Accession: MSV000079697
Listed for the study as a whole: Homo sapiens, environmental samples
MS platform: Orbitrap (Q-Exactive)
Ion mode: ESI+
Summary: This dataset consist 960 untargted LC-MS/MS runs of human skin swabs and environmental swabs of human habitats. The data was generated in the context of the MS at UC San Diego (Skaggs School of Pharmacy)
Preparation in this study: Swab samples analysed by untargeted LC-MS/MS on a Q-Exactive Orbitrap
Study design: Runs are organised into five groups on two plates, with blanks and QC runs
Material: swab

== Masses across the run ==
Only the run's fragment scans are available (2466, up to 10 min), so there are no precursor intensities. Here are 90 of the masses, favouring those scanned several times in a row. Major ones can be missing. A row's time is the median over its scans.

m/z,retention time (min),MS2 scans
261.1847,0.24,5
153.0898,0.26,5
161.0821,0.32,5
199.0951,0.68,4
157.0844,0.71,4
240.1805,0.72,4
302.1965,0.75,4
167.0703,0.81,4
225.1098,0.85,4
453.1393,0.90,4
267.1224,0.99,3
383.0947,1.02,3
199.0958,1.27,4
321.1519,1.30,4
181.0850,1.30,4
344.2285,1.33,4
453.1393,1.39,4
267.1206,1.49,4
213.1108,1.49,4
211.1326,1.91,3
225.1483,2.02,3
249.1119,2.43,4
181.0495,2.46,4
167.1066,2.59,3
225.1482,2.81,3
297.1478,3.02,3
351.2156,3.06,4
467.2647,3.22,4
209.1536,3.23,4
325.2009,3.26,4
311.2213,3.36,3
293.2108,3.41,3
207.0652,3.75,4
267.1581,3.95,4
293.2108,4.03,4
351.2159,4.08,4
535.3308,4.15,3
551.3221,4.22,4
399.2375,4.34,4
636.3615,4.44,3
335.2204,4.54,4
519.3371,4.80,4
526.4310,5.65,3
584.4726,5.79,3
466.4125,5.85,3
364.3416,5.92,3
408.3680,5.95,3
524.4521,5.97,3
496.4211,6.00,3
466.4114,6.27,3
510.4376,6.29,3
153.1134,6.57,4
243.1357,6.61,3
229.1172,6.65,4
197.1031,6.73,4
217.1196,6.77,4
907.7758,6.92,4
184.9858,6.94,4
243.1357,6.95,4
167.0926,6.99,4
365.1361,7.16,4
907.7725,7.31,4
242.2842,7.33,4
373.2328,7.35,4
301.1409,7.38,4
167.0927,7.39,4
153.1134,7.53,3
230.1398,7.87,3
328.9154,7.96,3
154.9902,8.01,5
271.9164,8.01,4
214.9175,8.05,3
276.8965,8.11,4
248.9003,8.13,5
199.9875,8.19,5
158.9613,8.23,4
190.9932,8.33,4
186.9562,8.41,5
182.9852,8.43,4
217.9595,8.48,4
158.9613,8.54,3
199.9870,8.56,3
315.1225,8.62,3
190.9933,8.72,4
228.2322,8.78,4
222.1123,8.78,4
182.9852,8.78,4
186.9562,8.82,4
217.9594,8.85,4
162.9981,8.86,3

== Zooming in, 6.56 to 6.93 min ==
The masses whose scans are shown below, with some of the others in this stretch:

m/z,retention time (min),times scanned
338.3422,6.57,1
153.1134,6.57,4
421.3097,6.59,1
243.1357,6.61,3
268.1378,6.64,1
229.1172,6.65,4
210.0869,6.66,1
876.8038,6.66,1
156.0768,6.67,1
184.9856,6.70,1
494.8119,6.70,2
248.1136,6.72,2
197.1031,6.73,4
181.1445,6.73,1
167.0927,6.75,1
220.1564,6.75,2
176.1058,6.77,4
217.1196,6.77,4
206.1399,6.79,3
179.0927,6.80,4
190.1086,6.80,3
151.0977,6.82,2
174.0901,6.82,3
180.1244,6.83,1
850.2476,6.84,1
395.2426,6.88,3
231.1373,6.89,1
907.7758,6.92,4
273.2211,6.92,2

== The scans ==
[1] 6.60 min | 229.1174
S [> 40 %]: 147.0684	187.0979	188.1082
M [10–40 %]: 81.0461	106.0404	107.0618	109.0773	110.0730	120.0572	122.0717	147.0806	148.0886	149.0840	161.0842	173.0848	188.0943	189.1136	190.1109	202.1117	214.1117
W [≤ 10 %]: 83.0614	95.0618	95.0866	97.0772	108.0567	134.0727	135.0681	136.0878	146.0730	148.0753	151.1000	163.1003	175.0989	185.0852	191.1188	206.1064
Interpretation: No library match. No confident formula. By mass alone: 122.0717 C6H8N3+, 106.0404 C5H4N3+.

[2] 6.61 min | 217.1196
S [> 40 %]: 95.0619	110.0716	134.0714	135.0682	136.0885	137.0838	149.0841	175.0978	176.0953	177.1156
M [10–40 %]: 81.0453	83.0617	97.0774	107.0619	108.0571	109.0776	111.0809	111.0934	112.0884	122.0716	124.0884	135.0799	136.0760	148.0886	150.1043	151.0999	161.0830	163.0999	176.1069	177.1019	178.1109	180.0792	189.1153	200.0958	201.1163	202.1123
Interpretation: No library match. No confident formula. By mass alone: 134.0714 C7H8N3+, 122.0716 C6H8N3+, 111.0809 C7H11O+, 110.0716 C5H8N3+, 81.0453 C4H5N2+.

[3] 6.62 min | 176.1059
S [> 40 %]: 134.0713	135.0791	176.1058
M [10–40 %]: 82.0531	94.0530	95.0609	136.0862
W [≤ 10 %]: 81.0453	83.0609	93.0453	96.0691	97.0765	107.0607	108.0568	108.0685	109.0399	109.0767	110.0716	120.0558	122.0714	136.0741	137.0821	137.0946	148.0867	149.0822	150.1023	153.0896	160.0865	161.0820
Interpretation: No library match. No confident formula. By mass alone: 134.0713 C7H8N3+, 120.0558 C6H6N3+, 110.0716 C5H8N3+.

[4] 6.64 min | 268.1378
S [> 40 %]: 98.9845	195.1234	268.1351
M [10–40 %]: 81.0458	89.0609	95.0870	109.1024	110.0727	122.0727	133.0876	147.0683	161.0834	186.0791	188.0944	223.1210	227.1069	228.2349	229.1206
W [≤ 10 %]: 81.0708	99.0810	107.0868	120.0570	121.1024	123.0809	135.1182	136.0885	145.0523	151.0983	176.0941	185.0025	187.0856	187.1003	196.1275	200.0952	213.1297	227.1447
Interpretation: Tentative composition C10H22NO7+. This spectrum alone may not be enough to confirm it. Much of the strong signal is not assigned to this ion.

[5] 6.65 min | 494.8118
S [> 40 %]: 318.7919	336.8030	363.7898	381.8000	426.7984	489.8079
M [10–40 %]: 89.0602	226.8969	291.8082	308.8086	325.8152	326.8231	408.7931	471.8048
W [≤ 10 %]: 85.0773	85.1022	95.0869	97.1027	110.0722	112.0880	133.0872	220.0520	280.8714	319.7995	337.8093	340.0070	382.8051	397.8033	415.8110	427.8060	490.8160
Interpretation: Likely inorganic or metal-containing ion. Estimated probability 0.80.

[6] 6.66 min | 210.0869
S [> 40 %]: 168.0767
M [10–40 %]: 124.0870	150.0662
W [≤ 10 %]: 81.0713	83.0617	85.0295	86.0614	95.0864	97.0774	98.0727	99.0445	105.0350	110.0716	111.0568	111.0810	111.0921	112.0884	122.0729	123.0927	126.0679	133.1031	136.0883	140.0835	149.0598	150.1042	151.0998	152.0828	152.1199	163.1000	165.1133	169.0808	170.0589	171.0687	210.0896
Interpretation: Tentative composition C9H12N3O3+. Estimated probability 0.85.
Peak formulas, by exact mass: 99.0445 C5H7O2+ | 110.0716 C5H8N3+ | 111.0921 C6H11N2+ loss of C3HNO3 | 124.0870 C6H10N3+ loss of C3H2O3 | 150.0662 C7H8N3O+ loss of C2H4O2 | 168.0767 C7H10N3O2+ loss of C2H2O | 210.0896 precursor

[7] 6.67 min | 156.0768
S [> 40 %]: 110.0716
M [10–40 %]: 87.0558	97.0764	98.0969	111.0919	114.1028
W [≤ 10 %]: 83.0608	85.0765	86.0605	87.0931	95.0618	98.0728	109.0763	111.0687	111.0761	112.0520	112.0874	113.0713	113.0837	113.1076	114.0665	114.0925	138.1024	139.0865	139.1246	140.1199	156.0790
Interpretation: [M+H]+ of C6H9N3O2; best candidate, uncertain: histidine, NC(Cc1c[nH]cn1)C(=O)O. Estimated probability 0.54.
Peak formulas, by exact mass: 85.0765 C4H9N2+ loss of C2HNO2 | 87.0558 C3H7N2O+ loss of C3H3NO | 97.0764 C5H9N2+ loss of CHNO2 | 110.0716 C5H8N3+ loss of CH2O2 | 112.0874 C5H10N3+ loss of CO2 | 113.0713 C5H9N2O+ loss of HNCO | 114.0665 C4H8N3O+ loss of C2H2O
Possible structures for C6H9N3O2 [M+H]+ (probability): histidine, NC(Cc1c[nH]cn1)C(=O)O 0.54 | not listed 0.46

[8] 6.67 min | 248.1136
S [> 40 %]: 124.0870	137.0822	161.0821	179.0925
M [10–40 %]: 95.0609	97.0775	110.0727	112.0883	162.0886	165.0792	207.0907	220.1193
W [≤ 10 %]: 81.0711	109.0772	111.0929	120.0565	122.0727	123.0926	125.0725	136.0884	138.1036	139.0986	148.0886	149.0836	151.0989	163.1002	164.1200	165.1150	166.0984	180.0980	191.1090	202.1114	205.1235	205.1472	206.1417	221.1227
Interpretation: Tentative composition C11H14N5O2+. Estimated probability 0.61.
Peak formulas, by exact mass: 95.0609 C5H7N2+ | 120.0565 C6H6N3+ | 124.0870 C6H10N3+ | 137.0822 C6H9N4+ | 138.1036 C7H12N3+ | 139.0986 C6H11N4+ | 161.0821 C8H9N4+ loss of C3H5NO2 | 165.0792 C9H11NO2+• | 166.0984 C8H12N3O+ loss of C3H2N2O | 179.0925 C8H11N4O+ loss of C3H3NO | 220.1193 C10H14N5O+ loss of CO

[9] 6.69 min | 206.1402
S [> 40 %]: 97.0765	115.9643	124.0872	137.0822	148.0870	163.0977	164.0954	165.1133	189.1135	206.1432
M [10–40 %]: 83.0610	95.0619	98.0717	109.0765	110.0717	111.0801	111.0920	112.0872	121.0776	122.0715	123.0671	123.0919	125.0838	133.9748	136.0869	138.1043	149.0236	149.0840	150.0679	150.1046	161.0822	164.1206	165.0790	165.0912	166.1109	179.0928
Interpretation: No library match. No confident formula. Precursor loses NH3 to 189.1135, C2H7N to 161.0822. By mass alone: 161.0822 C8H9N4+, 148.0870 C8H10N3+, 137.0822 C6H9N4+, 136.0869 C7H10N3+, 124.0872 C6H10N3+, 122.0715 C6H8N3+, 112.0872 C5H10N3+, 111.0920 C6H11N2+, 109.0765 C6H9N2+, 97.0765 C5H9N2+, 83.0610 C4H7N2+.

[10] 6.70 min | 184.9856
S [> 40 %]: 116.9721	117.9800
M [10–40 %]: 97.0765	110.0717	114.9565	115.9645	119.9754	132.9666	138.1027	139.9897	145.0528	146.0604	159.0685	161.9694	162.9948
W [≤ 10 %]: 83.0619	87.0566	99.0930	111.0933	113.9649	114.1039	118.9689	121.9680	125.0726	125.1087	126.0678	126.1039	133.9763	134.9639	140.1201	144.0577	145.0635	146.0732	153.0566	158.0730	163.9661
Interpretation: Likely inorganic or metal-containing ion. Estimated probability 0.80.

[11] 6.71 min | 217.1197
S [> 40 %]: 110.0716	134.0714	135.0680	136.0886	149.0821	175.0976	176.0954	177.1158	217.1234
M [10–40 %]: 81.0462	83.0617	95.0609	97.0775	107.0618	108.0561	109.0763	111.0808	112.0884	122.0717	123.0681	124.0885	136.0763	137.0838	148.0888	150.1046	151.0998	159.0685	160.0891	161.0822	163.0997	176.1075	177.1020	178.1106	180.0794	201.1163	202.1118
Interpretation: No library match. No confident formula. By mass alone: 134.0714 C7H8N3+, 122.0717 C6H8N3+, 111.0808 C7H11O+, 110.0716 C5H8N3+, 109.0763 C6H9N2+, 95.0609 C5H7N2+.

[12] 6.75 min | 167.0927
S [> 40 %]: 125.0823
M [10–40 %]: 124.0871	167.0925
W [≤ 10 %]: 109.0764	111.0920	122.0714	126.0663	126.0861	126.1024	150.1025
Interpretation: Composition C7H11N4O+; not identified further. Estimated probability 0.98.
Peak formulas, by exact mass: 109.0764 C6H9N2+ loss of CH2N2O | 124.0871 C6H10N3+ loss of HNCO | 125.0823 C5H9N4+ loss of C2H2O | 167.0925 precursor

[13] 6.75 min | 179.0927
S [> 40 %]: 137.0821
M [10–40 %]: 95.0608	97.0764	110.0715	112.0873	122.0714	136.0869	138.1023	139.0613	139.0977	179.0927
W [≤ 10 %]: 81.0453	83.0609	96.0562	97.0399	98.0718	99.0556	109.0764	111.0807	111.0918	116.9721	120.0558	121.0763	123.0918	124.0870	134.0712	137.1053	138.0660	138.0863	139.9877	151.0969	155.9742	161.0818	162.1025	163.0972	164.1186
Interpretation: Composition C8H11N4O+; not identified further. Estimated probability 0.96.
Peak formulas, by exact mass: 81.0453 C4H5N2+ loss of C4H6N2O | 83.0609 C4H7N2+ loss of C4H4N2O | 95.0608 C5H7N2+ loss of C3H4N2O | 96.0562 C4H6N3+ loss of C4H5NO | 97.0764 C5H9N2+ loss of C3H2N2O | 98.0718 C4H8N3+ loss of C4H3NO | 109.0764 C6H9N2+ loss of C2H2N2O | 110.0715 C5H8N3+ loss of C3H3NO | 111.0918 C6H11N2+ loss of C2N2O | 112.0873 C5H10N3+ loss of C3HNO | 120.0558 C6H6N3+ loss of C2H5NO | 121.0763 C7H9N2+ loss of CH2N2O | 122.0714 C6H8N3+ loss of C2H3NO | 124.0870 C6H10N3+ loss of C2HNO | 134.0712 C7H8N3+ loss of CH3NO | 136.0869 C7H10N3+ loss of HNCO | 137.0821 C6H9N4+ loss of C2H2O | 138.0660 C6H8N3O+ loss of C2H3N | 139.0613 C5H7N4O+ loss of C3H4 | 161.0818 C8H9N4+ loss of H2O | 179.0927 precursor

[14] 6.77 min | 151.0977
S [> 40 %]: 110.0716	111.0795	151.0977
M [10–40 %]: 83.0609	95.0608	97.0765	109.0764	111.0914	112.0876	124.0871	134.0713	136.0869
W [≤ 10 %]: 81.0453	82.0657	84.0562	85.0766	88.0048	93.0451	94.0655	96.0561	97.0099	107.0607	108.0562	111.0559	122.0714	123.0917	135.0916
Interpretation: Composition C7H11N4+; not identified further. Possibly formed in the source. Estimated probability 0.99.
Peak formulas, by exact mass: 82.0657 C5H8N+ loss of C2H3N3 | 83.0609 C4H7N2+ loss of C3H4N2 | 84.0562 C3H6N3+ loss of C4H5N | 85.0766 C4H9N2+ loss of C3H2N2 | 93.0451 C5H5N2+ loss of C2H6N2 | 95.0608 C5H7N2+ loss of C2H4N2 | 97.0765 C5H9N2+ loss of C2H2N2 | 107.0607 C6H7N2+ loss of CH4N2 | 109.0764 C6H9N2+ loss of CH2N2 | 110.0716 C5H8N3+ loss of C2H3N | 111.0914 C6H11N2+ loss of CN2 | 112.0876 C5H10N3+ loss of C2HN | 122.0714 C6H8N3+ loss of CH3N | 124.0871 C6H10N3+ loss of HCN | 134.0713 C7H8N3+ loss of NH3 | 151.0977 precursor

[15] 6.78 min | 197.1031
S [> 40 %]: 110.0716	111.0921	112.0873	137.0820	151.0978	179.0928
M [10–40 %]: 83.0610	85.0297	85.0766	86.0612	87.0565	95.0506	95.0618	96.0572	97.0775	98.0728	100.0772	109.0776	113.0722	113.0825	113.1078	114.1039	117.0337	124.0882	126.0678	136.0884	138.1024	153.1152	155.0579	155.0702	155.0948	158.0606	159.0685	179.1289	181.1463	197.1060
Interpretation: Ion C8H13N4O2+, likely [M+H]+ of C8H12N4O2; structure open. Estimated probability 0.84.
Peak formulas, by exact mass: 83.0610 C4H7N2+ | 85.0766 C4H9N2+ | 110.0716 C5H8N3+ loss of C3H5NO2 | 111.0921 C6H11N2+ loss of C2H2N2O2 | 112.0873 C5H10N3+ loss of C3H3NO2 | 113.0825 C4H9N4+ loss of C4H4O2 | 113.1078 C6H13N2+ loss of C2N2O2 | 137.0820 C6H9N4+ loss of C2H4O2 | 138.1024 C7H12N3+ loss of CHNO2 | 151.0978 C7H11N4+ loss of CH2O2 | 155.0702 C6H9N3O2+• | 179.0928 C8H11N4O+ loss of H2O | 197.1060 precursor
Possible structures for C8H12N4O2 [M+H]+ (probability): 2-acetamido-3-(1H-imidazol-5-yl)propanamide, CC(=O)NC(Cc1cnc[nH]1)C(N)=O 0.09 | N-acetyl-2-amino-3-(1H-imidazol-5-yl)propanamide, CC(=O)NC(=O)C(N)Cc1cnc[nH]1 0.06 | CC(=N)NC(Cc1cnc[nH]1)C(=O)O (in silico) 0.03 | not listed 0.82

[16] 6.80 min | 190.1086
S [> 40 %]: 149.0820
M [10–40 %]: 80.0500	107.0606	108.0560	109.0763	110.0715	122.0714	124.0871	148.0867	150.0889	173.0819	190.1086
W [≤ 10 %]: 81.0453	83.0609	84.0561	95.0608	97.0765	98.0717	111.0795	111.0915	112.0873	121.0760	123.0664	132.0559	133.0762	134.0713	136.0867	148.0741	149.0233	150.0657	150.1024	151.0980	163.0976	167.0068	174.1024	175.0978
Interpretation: Composition C9H12N5+; not identified further. Estimated probability 0.97.
Peak formulas, by exact mass: 80.0500 C5H6N+ | 81.0453 C4H5N2+ | 83.0609 C4H7N2+ | 95.0608 C5H7N2+ loss of C4H5N3 | 107.0606 C6H7N2+ loss of C3H5N3 | 108.0560 C5H6N3+ loss of C4H6N2 | 109.0763 C6H9N2+ loss of C3H3N3 | 110.0715 C5H8N3+ loss of C4H4N2 | 122.0714 C6H8N3+ loss of C3H4N2 | 124.0871 C6H10N3+ loss of C3H2N2 | 134.0713 C7H8N3+ loss of C2H4N2 | 136.0867 C7H10N3+ loss of C2H2N2 | 148.0867 C8H10N3+ loss of CH2N2 | 149.0820 C7H9N4+ loss of C2H3N | 150.1024 C8H12N3+ loss of CN2 | 151.0980 C7H11N4+ loss of C2HN | 163.0976 C8H11N4+ loss of HCN | 173.0819 C9H9N4+ loss of NH3 | 190.1086 precursor

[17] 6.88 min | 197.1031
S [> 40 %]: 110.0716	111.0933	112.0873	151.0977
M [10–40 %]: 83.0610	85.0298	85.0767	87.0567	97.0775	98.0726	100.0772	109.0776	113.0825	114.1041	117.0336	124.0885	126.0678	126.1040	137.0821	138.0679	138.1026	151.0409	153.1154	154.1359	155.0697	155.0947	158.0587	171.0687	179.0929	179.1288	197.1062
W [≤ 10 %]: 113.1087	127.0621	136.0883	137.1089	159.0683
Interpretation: Ion C8H13N4O2+, likely [M+H]+ of C8H12N4O2; structure open. Estimated probability 0.83.
Peak formulas, by exact mass: 83.0610 C4H7N2+ | 85.0767 C4H9N2+ | 110.0716 C5H8N3+ loss of C3H5NO2 | 112.0873 C5H10N3+ loss of C3H3NO2 | 113.0825 C4H9N4+ loss of C4H4O2 | 127.0621 C4H7N4O+ loss of C4H6O | 137.0821 C6H9N4+ loss of C2H4O2 | 138.1026 C7H12N3+ loss of CHNO2 | 151.0977 C7H11N4+ loss of CH2O2 | 155.0697 C6H9N3O2+• | 179.0929 C8H11N4O+ loss of H2O
Possible structures for C8H12N4O2 [M+H]+ (probability): 2-acetamido-3-(1H-imidazol-5-yl)propanamide, CC(=O)NC(Cc1cnc[nH]1)C(N)=O 0.09 | N-acetyl-2-amino-3-(1H-imidazol-5-yl)propanamide, CC(=O)NC(=O)C(N)Cc1cnc[nH]1 0.06 | CC(=N)NC(Cc1cnc[nH]1)C(=O)O (in silico) 0.03 | not listed 0.82

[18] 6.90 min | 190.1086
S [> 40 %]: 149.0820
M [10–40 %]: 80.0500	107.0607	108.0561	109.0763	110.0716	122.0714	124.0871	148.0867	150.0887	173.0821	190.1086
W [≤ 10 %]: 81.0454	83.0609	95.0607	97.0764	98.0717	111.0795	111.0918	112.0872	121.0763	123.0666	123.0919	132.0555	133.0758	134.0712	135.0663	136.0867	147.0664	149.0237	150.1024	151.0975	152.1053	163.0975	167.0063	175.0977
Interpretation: Composition C9H12N5+; not identified further. Estimated probability 0.97.
Peak formulas, by exact mass: 80.0500 C5H6N+ | 81.0454 C4H5N2+ | 83.0609 C4H7N2+ | 95.0607 C5H7N2+ loss of C4H5N3 | 97.0764 C5H9N2+ loss of C4H3N3 | 107.0607 C6H7N2+ loss of C3H5N3 | 108.0561 C5H6N3+ loss of C4H6N2 | 109.0763 C6H9N2+ loss of C3H3N3 | 110.0716 C5H8N3+ loss of C4H4N2 | 112.0872 C5H10N3+ loss of C4H2N2 | 122.0714 C6H8N3+ loss of C3H4N2 | 124.0871 C6H10N3+ loss of C3H2N2 | 134.0712 C7H8N3+ loss of C2H4N2 | 136.0867 C7H10N3+ loss of C2H2N2 | 148.0867 C8H10N3+ loss of CH2N2 | 149.0820 C7H9N4+ loss of C2H3N | 150.1024 C8H12N3+ loss of CN2 | 151.0975 C7H11N4+ loss of C2HN | 163.0975 C8H11N4+ loss of HCN | 173.0821 C9H9N4+ loss of NH3 | 190.1086 precursor

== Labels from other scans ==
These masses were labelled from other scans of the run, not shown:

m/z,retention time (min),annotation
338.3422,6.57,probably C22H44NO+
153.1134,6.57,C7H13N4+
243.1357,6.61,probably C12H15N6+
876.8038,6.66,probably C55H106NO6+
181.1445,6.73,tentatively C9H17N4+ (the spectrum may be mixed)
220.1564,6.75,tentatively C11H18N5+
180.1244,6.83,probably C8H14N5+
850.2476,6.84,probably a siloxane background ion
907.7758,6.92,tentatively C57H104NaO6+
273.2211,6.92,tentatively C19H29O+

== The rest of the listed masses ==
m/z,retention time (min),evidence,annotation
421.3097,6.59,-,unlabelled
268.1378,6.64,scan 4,tentatively C10H22NO7+ (the spectrum may be mixed)
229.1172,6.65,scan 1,unlabelled
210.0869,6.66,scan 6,tentatively C9H12N3O3+
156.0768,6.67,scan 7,"tentatively histidine, C6H9N3O2 [M+H]+"
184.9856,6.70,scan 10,probably an inorganic or metal-containing ion
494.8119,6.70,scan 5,probably an inorganic or metal-containing ion
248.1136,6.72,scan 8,tentatively C11H14N5O2+
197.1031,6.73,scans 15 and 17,probably C8H12N4O2 [M+H]+
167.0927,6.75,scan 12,C7H11N4O+
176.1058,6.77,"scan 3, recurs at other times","unlabelled (perhaps background, or a peak's tail)"
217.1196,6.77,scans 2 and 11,unlabelled
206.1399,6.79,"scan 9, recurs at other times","unlabelled (perhaps background, or a peak's tail)"
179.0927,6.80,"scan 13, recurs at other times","C8H11N4O+ (perhaps background, or a peak's tail)"
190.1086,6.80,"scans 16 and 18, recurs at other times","C9H12N5+ (perhaps background, or a peak's tail)"
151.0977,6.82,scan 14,C7H11N4+
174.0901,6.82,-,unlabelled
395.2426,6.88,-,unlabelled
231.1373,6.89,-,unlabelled